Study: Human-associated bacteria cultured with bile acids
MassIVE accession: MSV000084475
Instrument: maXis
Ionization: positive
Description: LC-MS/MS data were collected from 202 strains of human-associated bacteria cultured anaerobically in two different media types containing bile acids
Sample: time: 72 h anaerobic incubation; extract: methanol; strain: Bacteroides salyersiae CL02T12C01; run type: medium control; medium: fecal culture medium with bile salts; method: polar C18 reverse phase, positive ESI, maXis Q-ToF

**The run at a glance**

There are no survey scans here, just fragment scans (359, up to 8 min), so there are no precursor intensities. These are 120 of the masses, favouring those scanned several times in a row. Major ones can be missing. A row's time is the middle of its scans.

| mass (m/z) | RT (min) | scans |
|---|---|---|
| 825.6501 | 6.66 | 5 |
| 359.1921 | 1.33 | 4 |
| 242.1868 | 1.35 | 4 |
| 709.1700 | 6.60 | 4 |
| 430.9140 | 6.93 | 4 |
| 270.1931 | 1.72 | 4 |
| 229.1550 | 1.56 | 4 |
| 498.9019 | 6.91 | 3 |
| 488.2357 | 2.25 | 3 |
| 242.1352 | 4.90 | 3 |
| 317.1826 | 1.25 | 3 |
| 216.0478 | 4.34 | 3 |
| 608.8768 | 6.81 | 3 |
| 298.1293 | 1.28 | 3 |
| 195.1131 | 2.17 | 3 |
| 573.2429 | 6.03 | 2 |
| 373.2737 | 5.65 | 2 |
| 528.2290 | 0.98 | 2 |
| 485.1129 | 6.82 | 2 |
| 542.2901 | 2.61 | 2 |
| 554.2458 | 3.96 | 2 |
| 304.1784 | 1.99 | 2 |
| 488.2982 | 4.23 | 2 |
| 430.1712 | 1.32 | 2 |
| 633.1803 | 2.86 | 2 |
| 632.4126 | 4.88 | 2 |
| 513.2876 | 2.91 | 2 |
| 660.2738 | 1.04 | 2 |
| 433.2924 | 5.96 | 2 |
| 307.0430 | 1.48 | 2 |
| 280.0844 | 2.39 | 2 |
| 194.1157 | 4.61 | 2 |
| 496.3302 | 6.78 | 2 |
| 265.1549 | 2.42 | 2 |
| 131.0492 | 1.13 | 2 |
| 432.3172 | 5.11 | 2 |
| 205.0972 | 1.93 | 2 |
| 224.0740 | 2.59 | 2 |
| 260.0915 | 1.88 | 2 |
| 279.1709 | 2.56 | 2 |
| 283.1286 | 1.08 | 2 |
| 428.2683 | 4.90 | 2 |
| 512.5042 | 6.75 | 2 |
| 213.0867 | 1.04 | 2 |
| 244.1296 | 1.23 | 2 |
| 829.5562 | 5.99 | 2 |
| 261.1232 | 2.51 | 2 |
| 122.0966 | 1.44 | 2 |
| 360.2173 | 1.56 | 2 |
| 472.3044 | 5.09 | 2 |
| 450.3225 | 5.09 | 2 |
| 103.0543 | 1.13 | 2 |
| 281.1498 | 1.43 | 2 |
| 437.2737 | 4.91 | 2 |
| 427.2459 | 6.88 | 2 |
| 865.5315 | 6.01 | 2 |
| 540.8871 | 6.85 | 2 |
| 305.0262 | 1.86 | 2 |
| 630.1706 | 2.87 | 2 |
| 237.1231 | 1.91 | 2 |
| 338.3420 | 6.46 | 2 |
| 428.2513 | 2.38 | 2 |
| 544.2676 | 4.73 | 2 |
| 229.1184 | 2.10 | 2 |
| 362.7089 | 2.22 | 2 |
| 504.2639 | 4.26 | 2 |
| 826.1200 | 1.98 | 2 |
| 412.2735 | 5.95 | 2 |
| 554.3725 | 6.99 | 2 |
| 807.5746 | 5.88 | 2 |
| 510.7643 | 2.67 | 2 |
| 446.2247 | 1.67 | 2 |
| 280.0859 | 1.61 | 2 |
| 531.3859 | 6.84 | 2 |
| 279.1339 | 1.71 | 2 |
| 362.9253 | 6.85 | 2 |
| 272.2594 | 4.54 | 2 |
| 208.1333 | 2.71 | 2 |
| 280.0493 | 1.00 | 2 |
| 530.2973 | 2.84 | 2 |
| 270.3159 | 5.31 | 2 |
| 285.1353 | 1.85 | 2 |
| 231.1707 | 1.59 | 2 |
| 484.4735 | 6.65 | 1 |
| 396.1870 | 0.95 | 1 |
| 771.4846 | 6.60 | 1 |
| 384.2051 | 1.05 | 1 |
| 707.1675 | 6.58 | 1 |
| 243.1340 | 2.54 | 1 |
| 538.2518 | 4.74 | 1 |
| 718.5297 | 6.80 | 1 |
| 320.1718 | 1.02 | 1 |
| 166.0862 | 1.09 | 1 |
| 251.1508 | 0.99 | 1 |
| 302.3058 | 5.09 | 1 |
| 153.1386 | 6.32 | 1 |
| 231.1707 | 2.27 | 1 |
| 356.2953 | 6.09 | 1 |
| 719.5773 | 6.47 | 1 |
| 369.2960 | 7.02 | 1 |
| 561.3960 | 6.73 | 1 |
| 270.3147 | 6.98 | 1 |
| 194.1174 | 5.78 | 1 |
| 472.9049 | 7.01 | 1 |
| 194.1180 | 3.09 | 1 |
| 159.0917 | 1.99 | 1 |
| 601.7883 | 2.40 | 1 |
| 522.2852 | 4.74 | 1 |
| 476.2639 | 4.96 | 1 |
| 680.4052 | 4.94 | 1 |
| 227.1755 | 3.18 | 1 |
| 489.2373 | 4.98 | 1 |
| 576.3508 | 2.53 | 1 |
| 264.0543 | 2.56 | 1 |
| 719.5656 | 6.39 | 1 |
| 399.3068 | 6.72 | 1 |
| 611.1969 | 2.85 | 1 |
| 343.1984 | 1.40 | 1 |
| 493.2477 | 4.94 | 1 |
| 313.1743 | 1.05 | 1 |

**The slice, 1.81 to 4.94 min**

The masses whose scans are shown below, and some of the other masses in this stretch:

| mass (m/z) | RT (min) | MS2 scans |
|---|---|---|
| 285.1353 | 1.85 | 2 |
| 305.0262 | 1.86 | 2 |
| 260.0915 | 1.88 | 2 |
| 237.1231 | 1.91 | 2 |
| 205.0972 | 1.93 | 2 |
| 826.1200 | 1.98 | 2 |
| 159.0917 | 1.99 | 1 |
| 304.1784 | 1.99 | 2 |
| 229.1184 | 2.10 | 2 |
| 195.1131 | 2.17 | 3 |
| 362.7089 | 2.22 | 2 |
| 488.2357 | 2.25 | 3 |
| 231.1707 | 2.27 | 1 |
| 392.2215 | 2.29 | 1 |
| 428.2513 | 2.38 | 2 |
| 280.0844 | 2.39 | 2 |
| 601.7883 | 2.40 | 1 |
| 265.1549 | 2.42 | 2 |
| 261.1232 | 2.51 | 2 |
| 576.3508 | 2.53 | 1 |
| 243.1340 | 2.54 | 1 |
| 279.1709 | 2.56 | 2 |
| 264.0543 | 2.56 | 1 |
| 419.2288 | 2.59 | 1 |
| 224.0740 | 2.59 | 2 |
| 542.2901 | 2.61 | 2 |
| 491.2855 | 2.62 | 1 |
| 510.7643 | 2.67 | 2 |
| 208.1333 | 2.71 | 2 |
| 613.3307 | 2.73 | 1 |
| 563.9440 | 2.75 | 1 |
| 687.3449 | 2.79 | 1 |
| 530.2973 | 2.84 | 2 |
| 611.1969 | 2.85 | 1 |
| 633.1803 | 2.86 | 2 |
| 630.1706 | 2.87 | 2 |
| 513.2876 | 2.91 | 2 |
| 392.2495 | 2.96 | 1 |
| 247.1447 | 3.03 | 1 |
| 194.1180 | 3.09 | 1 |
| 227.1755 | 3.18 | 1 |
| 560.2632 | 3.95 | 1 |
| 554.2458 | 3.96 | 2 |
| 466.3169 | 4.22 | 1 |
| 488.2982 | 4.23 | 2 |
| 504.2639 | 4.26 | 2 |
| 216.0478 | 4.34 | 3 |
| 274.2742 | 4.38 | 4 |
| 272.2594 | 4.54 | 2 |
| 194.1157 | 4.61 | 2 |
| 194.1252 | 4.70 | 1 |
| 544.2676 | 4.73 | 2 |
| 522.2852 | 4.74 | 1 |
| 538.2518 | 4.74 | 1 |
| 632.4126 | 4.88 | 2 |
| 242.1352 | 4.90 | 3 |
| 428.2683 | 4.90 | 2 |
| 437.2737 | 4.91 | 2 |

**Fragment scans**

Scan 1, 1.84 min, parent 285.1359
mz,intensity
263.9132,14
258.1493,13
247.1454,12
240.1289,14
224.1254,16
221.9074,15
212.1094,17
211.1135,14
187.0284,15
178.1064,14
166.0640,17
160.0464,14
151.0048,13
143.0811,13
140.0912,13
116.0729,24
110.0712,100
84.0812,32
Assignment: Tentative composition C15H17N4O2+. A better scan would help confirm this. Some main peaks are unassigned, so the spectrum may be mixed.

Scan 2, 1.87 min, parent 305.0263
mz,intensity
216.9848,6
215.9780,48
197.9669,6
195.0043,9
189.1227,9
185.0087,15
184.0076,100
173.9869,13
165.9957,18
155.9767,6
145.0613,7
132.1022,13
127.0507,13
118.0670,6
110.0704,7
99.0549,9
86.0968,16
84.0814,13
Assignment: Likely formula C10H12N2O5S2 ([M+H]+, ion C10H13N2O5S2+).

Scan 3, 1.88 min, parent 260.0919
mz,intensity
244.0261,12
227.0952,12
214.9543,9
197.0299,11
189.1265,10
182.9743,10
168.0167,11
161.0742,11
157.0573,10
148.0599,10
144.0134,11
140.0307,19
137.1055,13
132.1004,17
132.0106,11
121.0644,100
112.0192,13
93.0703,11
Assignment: Tentative composition C14H14NO4+.

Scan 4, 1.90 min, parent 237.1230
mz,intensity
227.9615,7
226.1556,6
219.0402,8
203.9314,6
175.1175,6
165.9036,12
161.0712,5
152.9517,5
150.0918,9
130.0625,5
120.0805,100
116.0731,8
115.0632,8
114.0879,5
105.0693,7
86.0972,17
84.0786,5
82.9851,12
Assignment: Likely formula C12H16N2O3 ([M+H]+, ion C12H17N2O3+). Confidence 0.77.

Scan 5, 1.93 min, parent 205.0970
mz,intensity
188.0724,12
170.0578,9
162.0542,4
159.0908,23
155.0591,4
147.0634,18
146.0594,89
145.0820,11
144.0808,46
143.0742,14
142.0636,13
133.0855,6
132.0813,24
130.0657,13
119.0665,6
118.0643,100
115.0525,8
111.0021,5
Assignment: Neutral losses: CH2O2 to 159.0908, C2H5NO2 to 130.0657. [M+H]+ of C11H12N2O2; best candidate, uncertain: Tryptophan, NC(Cc1c[nH]c2ccccc12)C(=O)O. Confidence 0.70. Class: Indoles and derivatives.
Ranked candidates for C11H12N2O2 [M+H]+: Tryptophan, NC(Cc1c[nH]c2ccccc12)C(=O)O: 70% | other: 30%

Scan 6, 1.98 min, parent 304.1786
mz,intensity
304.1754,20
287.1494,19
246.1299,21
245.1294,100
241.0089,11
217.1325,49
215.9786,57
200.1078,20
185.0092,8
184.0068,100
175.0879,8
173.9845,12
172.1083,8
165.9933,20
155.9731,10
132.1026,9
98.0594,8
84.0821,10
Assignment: Fragments: 287.1494 C15H19N4O2+, 245.1294 C14H17N2O2+, 200.1078 C13H14NO+. Likely formula C15H21N5O2 ([M+H]+, ion C15H22N5O2+). Some main peaks are unassigned, so the spectrum may be mixed.

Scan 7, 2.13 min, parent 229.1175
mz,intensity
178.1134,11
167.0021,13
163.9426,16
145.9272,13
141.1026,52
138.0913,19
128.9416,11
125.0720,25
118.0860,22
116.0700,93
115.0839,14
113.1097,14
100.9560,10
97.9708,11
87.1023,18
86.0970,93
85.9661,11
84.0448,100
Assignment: Likely formula C10H16N2O4 ([M+H]+, ion C10H17N2O4+). Confidence 0.73. Class: Carboxylic acids and derivatives. A better scan would help confirm this.

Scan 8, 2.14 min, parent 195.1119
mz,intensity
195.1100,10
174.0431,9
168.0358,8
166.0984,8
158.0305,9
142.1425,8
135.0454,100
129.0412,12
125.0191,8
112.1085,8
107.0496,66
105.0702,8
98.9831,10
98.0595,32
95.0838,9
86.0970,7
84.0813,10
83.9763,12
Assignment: Ion formula C10H15N2O2+; adduct and structure open. A better scan would help confirm this.

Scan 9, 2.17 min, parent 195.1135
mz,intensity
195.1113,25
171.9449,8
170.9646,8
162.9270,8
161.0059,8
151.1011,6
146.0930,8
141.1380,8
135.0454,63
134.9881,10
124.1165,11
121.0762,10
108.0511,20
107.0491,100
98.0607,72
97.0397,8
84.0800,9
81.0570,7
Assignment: Fragment formulas: 121.0762 C7H9N2+, 107.0491 C7H7O+, 98.0607 C5H8NO+, 97.0397 C4H5N2O+, 84.0800 C5H10N+. Tentative composition C10H15N2O2+. Confidence 0.55.

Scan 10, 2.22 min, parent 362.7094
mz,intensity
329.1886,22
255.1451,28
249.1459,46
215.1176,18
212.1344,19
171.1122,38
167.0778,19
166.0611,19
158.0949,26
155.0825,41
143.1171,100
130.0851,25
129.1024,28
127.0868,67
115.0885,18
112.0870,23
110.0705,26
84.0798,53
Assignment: Small ions: 129.1024 C6H13N2O+, 127.0868 C6H11N2O+, 110.0705 C5H8N3+, 84.0798 C5H10N+. Possible markers: 110.0705 (histidine immonium), 84.0798 (lysine or pipecolate immonium).

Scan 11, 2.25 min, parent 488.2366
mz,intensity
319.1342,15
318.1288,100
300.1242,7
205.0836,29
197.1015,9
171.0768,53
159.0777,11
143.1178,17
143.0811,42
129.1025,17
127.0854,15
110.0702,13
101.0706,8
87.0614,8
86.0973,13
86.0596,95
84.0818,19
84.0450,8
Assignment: Likely formula C20H33N5O9 ([M+H]+, ion C20H34N5O9+). Confidence 0.74.
Ranked candidates for C20H33N5O9 [M+H]+: CC(C)CC(NC(=O)CN)C(=O)N1CC(O)CC1C(=O)NCC(=O)NC(CCC(=O)O)C(=O)O: 25% | CCC(C)C(NC(=O)CN)C(=O)N1CC(O)CC1C(=O)NCC(=O)NC(CCC(=O)O)C(=O)O (in silico): 3% | other: 72%

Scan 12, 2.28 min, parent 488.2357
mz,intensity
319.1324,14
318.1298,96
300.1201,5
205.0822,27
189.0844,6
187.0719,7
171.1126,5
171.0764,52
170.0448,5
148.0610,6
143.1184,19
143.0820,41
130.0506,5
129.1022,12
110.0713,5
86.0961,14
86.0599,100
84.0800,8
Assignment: [M+H]+ of C20H33N5O9; a weak lead is CC(C)CC(NC(=O)CN)C(=O)N1CC(O)CC1C(=O)NCC(=O)NC(CCC(=O)O)C(=O)O or something close to it. Confidence 0.52.
Ranked candidates for C20H33N5O9 [M+H]+: CC(C)CC(NC(=O)CN)C(=O)N1CC(O)CC1C(=O)NCC(=O)NC(CCC(=O)O)C(=O)O: 41% | CCC(C)C(NC(=O)CN)C(=O)N1CC(O)CC1C(=O)NCC(=O)NC(CCC(=O)O)C(=O)O (in silico): 4% | other: 55%

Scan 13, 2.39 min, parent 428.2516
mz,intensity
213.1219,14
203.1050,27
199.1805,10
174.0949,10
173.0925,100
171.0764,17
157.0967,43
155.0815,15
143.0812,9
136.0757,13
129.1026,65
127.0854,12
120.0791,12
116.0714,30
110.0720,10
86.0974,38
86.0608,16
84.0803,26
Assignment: Likely formula C19H33N5O6 ([M+H]+, ion C19H34N5O6+). Confidence 0.78.
Ranked candidates for C19H33N5O6 [M+H]+: CC(C)C(NC(=O)CN)C(=O)NC(C(=O)NCC(=O)N1CCCC1C(=O)O)C(C)C (in silico): 10% | other: 90%

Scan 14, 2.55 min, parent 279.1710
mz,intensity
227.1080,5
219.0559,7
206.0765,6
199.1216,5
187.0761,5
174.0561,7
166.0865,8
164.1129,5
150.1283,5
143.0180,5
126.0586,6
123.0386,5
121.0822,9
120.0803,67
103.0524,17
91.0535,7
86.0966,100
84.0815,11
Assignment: [M+H]+ of C15H22N2O3; a weak lead is H-Leu-Phe-OH, CC(C)CC(N)C(=O)NC(Cc1ccccc1)C(=O)O or something close to it. Confidence 0.58. Class: Carboxylic acids and derivatives.
Ranked candidates for C15H22N2O3 [M+H]+: H-Leu-Phe-OH, CC(C)CC(N)C(=O)NC(Cc1ccccc1)C(=O)O: 34% | H-Ile-Phe, CCC(C)C(N)C(=O)NC(Cc1ccccc1)C(=O)O: 6% | other: 60%

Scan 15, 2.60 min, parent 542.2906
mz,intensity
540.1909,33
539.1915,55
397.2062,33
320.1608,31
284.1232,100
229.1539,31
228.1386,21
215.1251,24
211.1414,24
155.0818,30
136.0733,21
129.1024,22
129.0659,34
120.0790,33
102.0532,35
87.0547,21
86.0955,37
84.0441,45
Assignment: Small ions: 129.1024 C6H13N2O+, 129.0659 C5H9N2O2+, 87.0547 C3H7N2O+, 86.0955 C5H12N+, 84.0441 C4H6NO+. Possible markers: 86.0955 (leucine or isoleucine immonium), 84.0441 (glutamate or glutamine fragment).

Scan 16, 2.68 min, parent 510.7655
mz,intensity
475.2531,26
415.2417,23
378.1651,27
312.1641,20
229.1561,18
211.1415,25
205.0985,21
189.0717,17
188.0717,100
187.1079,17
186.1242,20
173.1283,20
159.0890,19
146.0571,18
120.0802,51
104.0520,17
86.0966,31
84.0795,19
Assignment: Small ions: 120.0802 C8H10N+, 86.0966 C5H12N+. Possible markers: 120.0802 (phenylalanine immonium), 86.0966 (leucine or isoleucine immonium).

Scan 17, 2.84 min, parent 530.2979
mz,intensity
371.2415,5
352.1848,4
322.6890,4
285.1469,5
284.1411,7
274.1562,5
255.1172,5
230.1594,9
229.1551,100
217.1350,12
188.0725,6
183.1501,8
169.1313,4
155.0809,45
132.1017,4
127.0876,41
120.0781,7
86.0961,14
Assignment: Tentative composition C27H40N5O6+. Confidence 0.63.
Ranked candidates for C27H39N5O6 [M+H]+: CCC(C)C(NC(=O)C1CCCN1C(=O)C(Cc1ccccc1)NC(=O)C1CCCN1C(=O)CN)C(=O)O: 7% | CC(C)CC(NC(=O)C1CCCN1C(=O)C(Cc1ccccc1)NC(=O)C1CCCN1C(=O)CN)C(=O)O: 4% | CCC(C)C(NC(=O)C1CCCN1C(=O)CNC(=O)C1CCCN1C(=O)C(N)Cc1ccccc1)C(=O)O: 4% | other: 85%

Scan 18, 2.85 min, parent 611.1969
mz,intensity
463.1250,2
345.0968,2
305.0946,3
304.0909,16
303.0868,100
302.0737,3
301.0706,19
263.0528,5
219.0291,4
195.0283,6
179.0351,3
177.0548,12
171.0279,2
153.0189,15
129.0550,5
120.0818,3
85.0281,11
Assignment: Assigned product ions: 303.0868 C16H15O6+, 301.0706 C16H13O6+, 195.0283 C9H7O5+, 177.0548 C10H9O3+, 153.0189 C7H5O4+, 85.0281 C4H5O2+. [M+H]+ of C28H34O15; a weak lead is Hesperidin, COc1ccc(C2CC(=O)c3c(O)cc(OC4OC(COC5OC(C)C(O)C(O)C5O)C(O)C(O)C4O)cc3O2)cc1O or something close to it. Confidence 0.52. Class: Flavonoids.

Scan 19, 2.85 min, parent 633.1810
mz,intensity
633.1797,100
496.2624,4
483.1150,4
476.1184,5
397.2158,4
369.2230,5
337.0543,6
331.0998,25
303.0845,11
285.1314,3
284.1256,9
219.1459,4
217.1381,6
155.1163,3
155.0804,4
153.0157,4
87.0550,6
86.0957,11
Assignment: Comes out with scan 18, and the two masses fit one molecule, C28H34O15, as [M+H]+ there and [M+Na]+ here. Going by this scan only: Small ions: 87.0550 C3H7N2O+, 86.0957 C5H12N+. Possible markers: 86.0957 (leucine or isoleucine immonium).

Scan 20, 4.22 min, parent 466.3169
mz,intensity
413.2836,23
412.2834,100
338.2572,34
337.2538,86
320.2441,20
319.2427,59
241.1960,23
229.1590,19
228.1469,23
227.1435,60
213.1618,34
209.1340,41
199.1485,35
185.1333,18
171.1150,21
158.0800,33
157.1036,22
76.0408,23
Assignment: Neutral losses: 3 H2O to 412.2834. Peaks explained: 412.2834 C26H38NO3+, 337.2538 C24H33O+, 319.2427 C24H31+, 227.1435 C16H19O+. Likely glycocholic acid, CC(CCC(=O)NCC(=O)O)C1CCC2C3C(O)CC4CC(O)CCC4(C)C3CC(O)C12C (C26H43NO6, [M+H]+). Confidence 0.87. Class: Steroids and steroid derivatives.
Ranked candidates for C26H43NO6 [M+H]+: glycocholic acid, CC(CCC(=O)NCC(=O)O)C1CCC2C3C(O)CC4CC(O)CCC4(C)C3CC(O)C12C: 87% | other: 13%

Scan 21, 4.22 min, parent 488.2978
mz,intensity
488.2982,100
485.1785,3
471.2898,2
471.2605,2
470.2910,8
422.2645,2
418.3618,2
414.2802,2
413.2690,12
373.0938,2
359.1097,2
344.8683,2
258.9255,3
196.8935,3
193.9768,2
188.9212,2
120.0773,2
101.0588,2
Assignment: Comes out with scan 20, and together they fit one molecule, C26H43NO6, as [M+H]+ there and [M+Na]+ here. Fragment formulas: 413.2690 C26H37O4+, 101.0588 C5H9O2+. [M+Na]+ of C26H43NO6; a weak lead is glycocholic acid, CC(CCC(=O)NCC(=O)O)C1CCC2C3C(O)CC4CC(O)CCC4(C)C3CC(O)C12C or something close to it.

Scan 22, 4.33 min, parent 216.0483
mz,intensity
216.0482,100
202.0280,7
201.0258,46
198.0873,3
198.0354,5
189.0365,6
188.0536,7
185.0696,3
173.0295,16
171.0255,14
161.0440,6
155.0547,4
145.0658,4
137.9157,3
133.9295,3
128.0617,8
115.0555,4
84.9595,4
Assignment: Neutral losses: HCN to 189.0365, CO to 188.0536, CH3NO to 171.0255. Ion formula C12H10NOS+; adduct and structure open. A better scan would help confirm this.

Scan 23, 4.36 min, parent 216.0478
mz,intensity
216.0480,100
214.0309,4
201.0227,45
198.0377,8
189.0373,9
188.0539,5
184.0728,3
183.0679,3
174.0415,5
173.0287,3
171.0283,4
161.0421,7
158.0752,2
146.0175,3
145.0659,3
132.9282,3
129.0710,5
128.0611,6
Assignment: Neutral losses: H2O to 198.0377, HCN to 189.0373, CO to 188.0539. Ion formula C12H10NOS+; adduct and structure open. A better scan would help confirm this.

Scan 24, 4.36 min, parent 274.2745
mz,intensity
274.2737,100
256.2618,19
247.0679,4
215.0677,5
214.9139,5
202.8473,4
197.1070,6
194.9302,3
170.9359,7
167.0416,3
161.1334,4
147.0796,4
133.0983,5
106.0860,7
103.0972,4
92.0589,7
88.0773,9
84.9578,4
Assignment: Tentative composition C16H36NO2+.

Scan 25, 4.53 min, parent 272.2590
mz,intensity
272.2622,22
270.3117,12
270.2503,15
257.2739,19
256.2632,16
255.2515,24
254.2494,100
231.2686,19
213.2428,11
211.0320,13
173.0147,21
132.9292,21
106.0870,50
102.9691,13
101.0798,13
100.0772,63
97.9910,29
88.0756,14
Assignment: Neutral losses: H2O to 254.2494. Assigned ions: 106.0870 C4H12NO2+, 88.0756 C4H10NO+. Tentative composition C16H34NO2+. Some main peaks are unassigned, so the spectrum may be mixed.

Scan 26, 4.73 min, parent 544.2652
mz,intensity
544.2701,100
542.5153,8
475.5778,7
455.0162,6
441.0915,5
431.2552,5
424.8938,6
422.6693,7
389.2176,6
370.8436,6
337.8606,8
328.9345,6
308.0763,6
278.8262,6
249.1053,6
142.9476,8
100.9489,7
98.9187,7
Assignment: Tentative composition C31H39NNaO6+. A better scan would help confirm this.

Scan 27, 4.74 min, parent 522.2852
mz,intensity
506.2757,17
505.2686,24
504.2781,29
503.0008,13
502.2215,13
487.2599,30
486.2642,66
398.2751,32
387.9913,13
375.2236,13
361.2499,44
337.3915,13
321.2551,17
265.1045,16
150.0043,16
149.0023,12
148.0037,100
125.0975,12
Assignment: Neutral losses: 2 H2O to 486.2642. Assigned ions: 504.2781 C26H43NNaO5S+, 150.0043 C3H4NO6+. [M+Na]+ of C26H45NO6S; a weak lead is Taurodeoxycholic acid, CC(CCC(=O)NCCS(=O)(=O)O)C1CCC2C3CCC4CC(O)CCC4(C)C3CC(O)C12C or something close to it. Confidence 0.56. Class: Steroids and steroid derivatives.
Ranked candidates for C26H45NO6S [M+Na]+: Taurodeoxycholic acid, CC(CCC(=O)NCCS(=O)(=O)O)C1CCC2C3CCC4CC(O)CCC4(C)C3CC(O)C12C: 26% | Taurochenodeoxycholic acid, CC(CCC(=O)NCCS(=O)(=O)O)C1CCC2C3C(O)CC4CC(O)CCC4(C)C3CCC12C: 4% | other: 70%

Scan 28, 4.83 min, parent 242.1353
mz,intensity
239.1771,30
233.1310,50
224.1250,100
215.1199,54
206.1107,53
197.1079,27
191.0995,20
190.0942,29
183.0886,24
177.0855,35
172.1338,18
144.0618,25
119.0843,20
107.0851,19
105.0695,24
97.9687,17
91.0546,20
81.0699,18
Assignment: Neutral losses: H2O to 224.1250. Small ions: 172.1338 C9H18NO2+.

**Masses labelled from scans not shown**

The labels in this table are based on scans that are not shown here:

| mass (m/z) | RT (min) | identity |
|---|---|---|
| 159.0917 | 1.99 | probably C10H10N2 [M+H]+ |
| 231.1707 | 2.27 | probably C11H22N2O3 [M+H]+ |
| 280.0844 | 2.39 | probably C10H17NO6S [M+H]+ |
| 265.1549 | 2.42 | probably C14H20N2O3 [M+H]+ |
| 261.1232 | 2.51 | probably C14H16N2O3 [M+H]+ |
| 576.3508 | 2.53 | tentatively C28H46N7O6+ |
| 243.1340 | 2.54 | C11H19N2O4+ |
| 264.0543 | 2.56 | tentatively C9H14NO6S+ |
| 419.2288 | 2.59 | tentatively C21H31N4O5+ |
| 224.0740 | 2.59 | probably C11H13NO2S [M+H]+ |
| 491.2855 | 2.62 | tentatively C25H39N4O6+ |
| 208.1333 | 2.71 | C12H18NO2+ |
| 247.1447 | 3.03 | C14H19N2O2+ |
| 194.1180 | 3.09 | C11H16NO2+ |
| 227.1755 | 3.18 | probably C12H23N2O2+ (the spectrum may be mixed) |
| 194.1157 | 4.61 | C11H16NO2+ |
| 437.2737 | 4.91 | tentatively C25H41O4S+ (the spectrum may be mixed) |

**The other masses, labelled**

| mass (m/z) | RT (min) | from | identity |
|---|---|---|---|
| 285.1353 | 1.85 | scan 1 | tentatively C15H17N4O2+ (the spectrum may be mixed) |
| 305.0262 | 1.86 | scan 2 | probably C10H12N2O5S2 [M+H]+ |
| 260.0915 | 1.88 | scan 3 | tentatively C14H14NO4+ |
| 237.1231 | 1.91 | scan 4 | probably C12H16N2O3 [M+H]+ |
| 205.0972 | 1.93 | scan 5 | tentatively Tryptophan, C11H12N2O2 [M+H]+ |
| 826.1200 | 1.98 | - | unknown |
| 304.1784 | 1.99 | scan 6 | probably C15H21N5O2 [M+H]+ (the spectrum may be mixed) |
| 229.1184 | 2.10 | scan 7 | probably C10H16N2O4 [M+H]+ |
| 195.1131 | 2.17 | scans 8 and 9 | probably C10H15N2O2+ |
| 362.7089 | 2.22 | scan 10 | unknown |
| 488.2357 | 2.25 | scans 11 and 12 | tentatively CC(C)CC(NC(=O)CN)C(=O)N1CC(O)CC1C(=O)NCC(=O)NC(CCC(=O)O)C(=O)O or an isomer, C20H33N5O9 [M+H]+ |
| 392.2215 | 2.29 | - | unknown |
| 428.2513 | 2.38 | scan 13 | probably C19H33N5O6 [M+H]+ |
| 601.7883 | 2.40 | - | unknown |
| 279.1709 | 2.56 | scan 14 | tentatively H-Leu-Phe-OH or an isomer, C15H22N2O3 [M+H]+ |
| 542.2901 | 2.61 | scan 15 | unknown |
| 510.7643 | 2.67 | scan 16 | unknown |
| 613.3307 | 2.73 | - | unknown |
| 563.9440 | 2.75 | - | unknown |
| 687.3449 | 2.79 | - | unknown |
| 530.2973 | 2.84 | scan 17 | tentatively C27H40N5O6+ |
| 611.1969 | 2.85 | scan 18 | tentatively Hesperidin or an isomer, C28H34O15 [M+H]+ |
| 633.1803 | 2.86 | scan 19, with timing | probably [M+Na]+ of the molecule that gives 611.1969 (tentatively Hesperidin or an isomer) |
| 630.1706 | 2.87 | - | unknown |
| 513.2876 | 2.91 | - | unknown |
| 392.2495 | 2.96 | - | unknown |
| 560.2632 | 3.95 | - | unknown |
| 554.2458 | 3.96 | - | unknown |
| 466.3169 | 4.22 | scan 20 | likely glycocholic acid, C26H43NO6 [M+H]+ |
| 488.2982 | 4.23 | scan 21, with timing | probably [M+Na]+ of the molecule that gives 466.3169 (likely glycocholic acid) |
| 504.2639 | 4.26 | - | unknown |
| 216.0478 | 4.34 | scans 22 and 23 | probably C12H10NOS+ |
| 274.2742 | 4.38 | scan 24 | tentatively C16H36NO2+ |
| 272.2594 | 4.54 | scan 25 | tentatively C16H34NO2+ (the spectrum may be mixed) |
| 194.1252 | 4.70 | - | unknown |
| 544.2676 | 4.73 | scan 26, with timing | tentatively C31H39NNaO6+, though it may just be [M+2Na-H]+ of the molecule that gives 522.2852 (tentatively Taurodeoxycholic acid or an isomer) |
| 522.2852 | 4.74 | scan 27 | tentatively Taurodeoxycholic acid or an isomer, C26H45NO6S [M+Na]+ |
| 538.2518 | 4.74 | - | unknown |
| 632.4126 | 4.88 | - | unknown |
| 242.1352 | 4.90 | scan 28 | unknown |
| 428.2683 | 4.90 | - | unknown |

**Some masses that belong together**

- At 2.85 min, 2 masses probably come from one molecule, tentatively Hesperidin or an isomer (C28H34O15): 611.1969 [M+H]+ and 633.1803 [M+Na]+.
- At 4.22 min, 2 masses probably come from one molecule, likely glycocholic acid (C26H43NO6): 466.3169 [M+H]+ and 488.2982 [M+Na]+.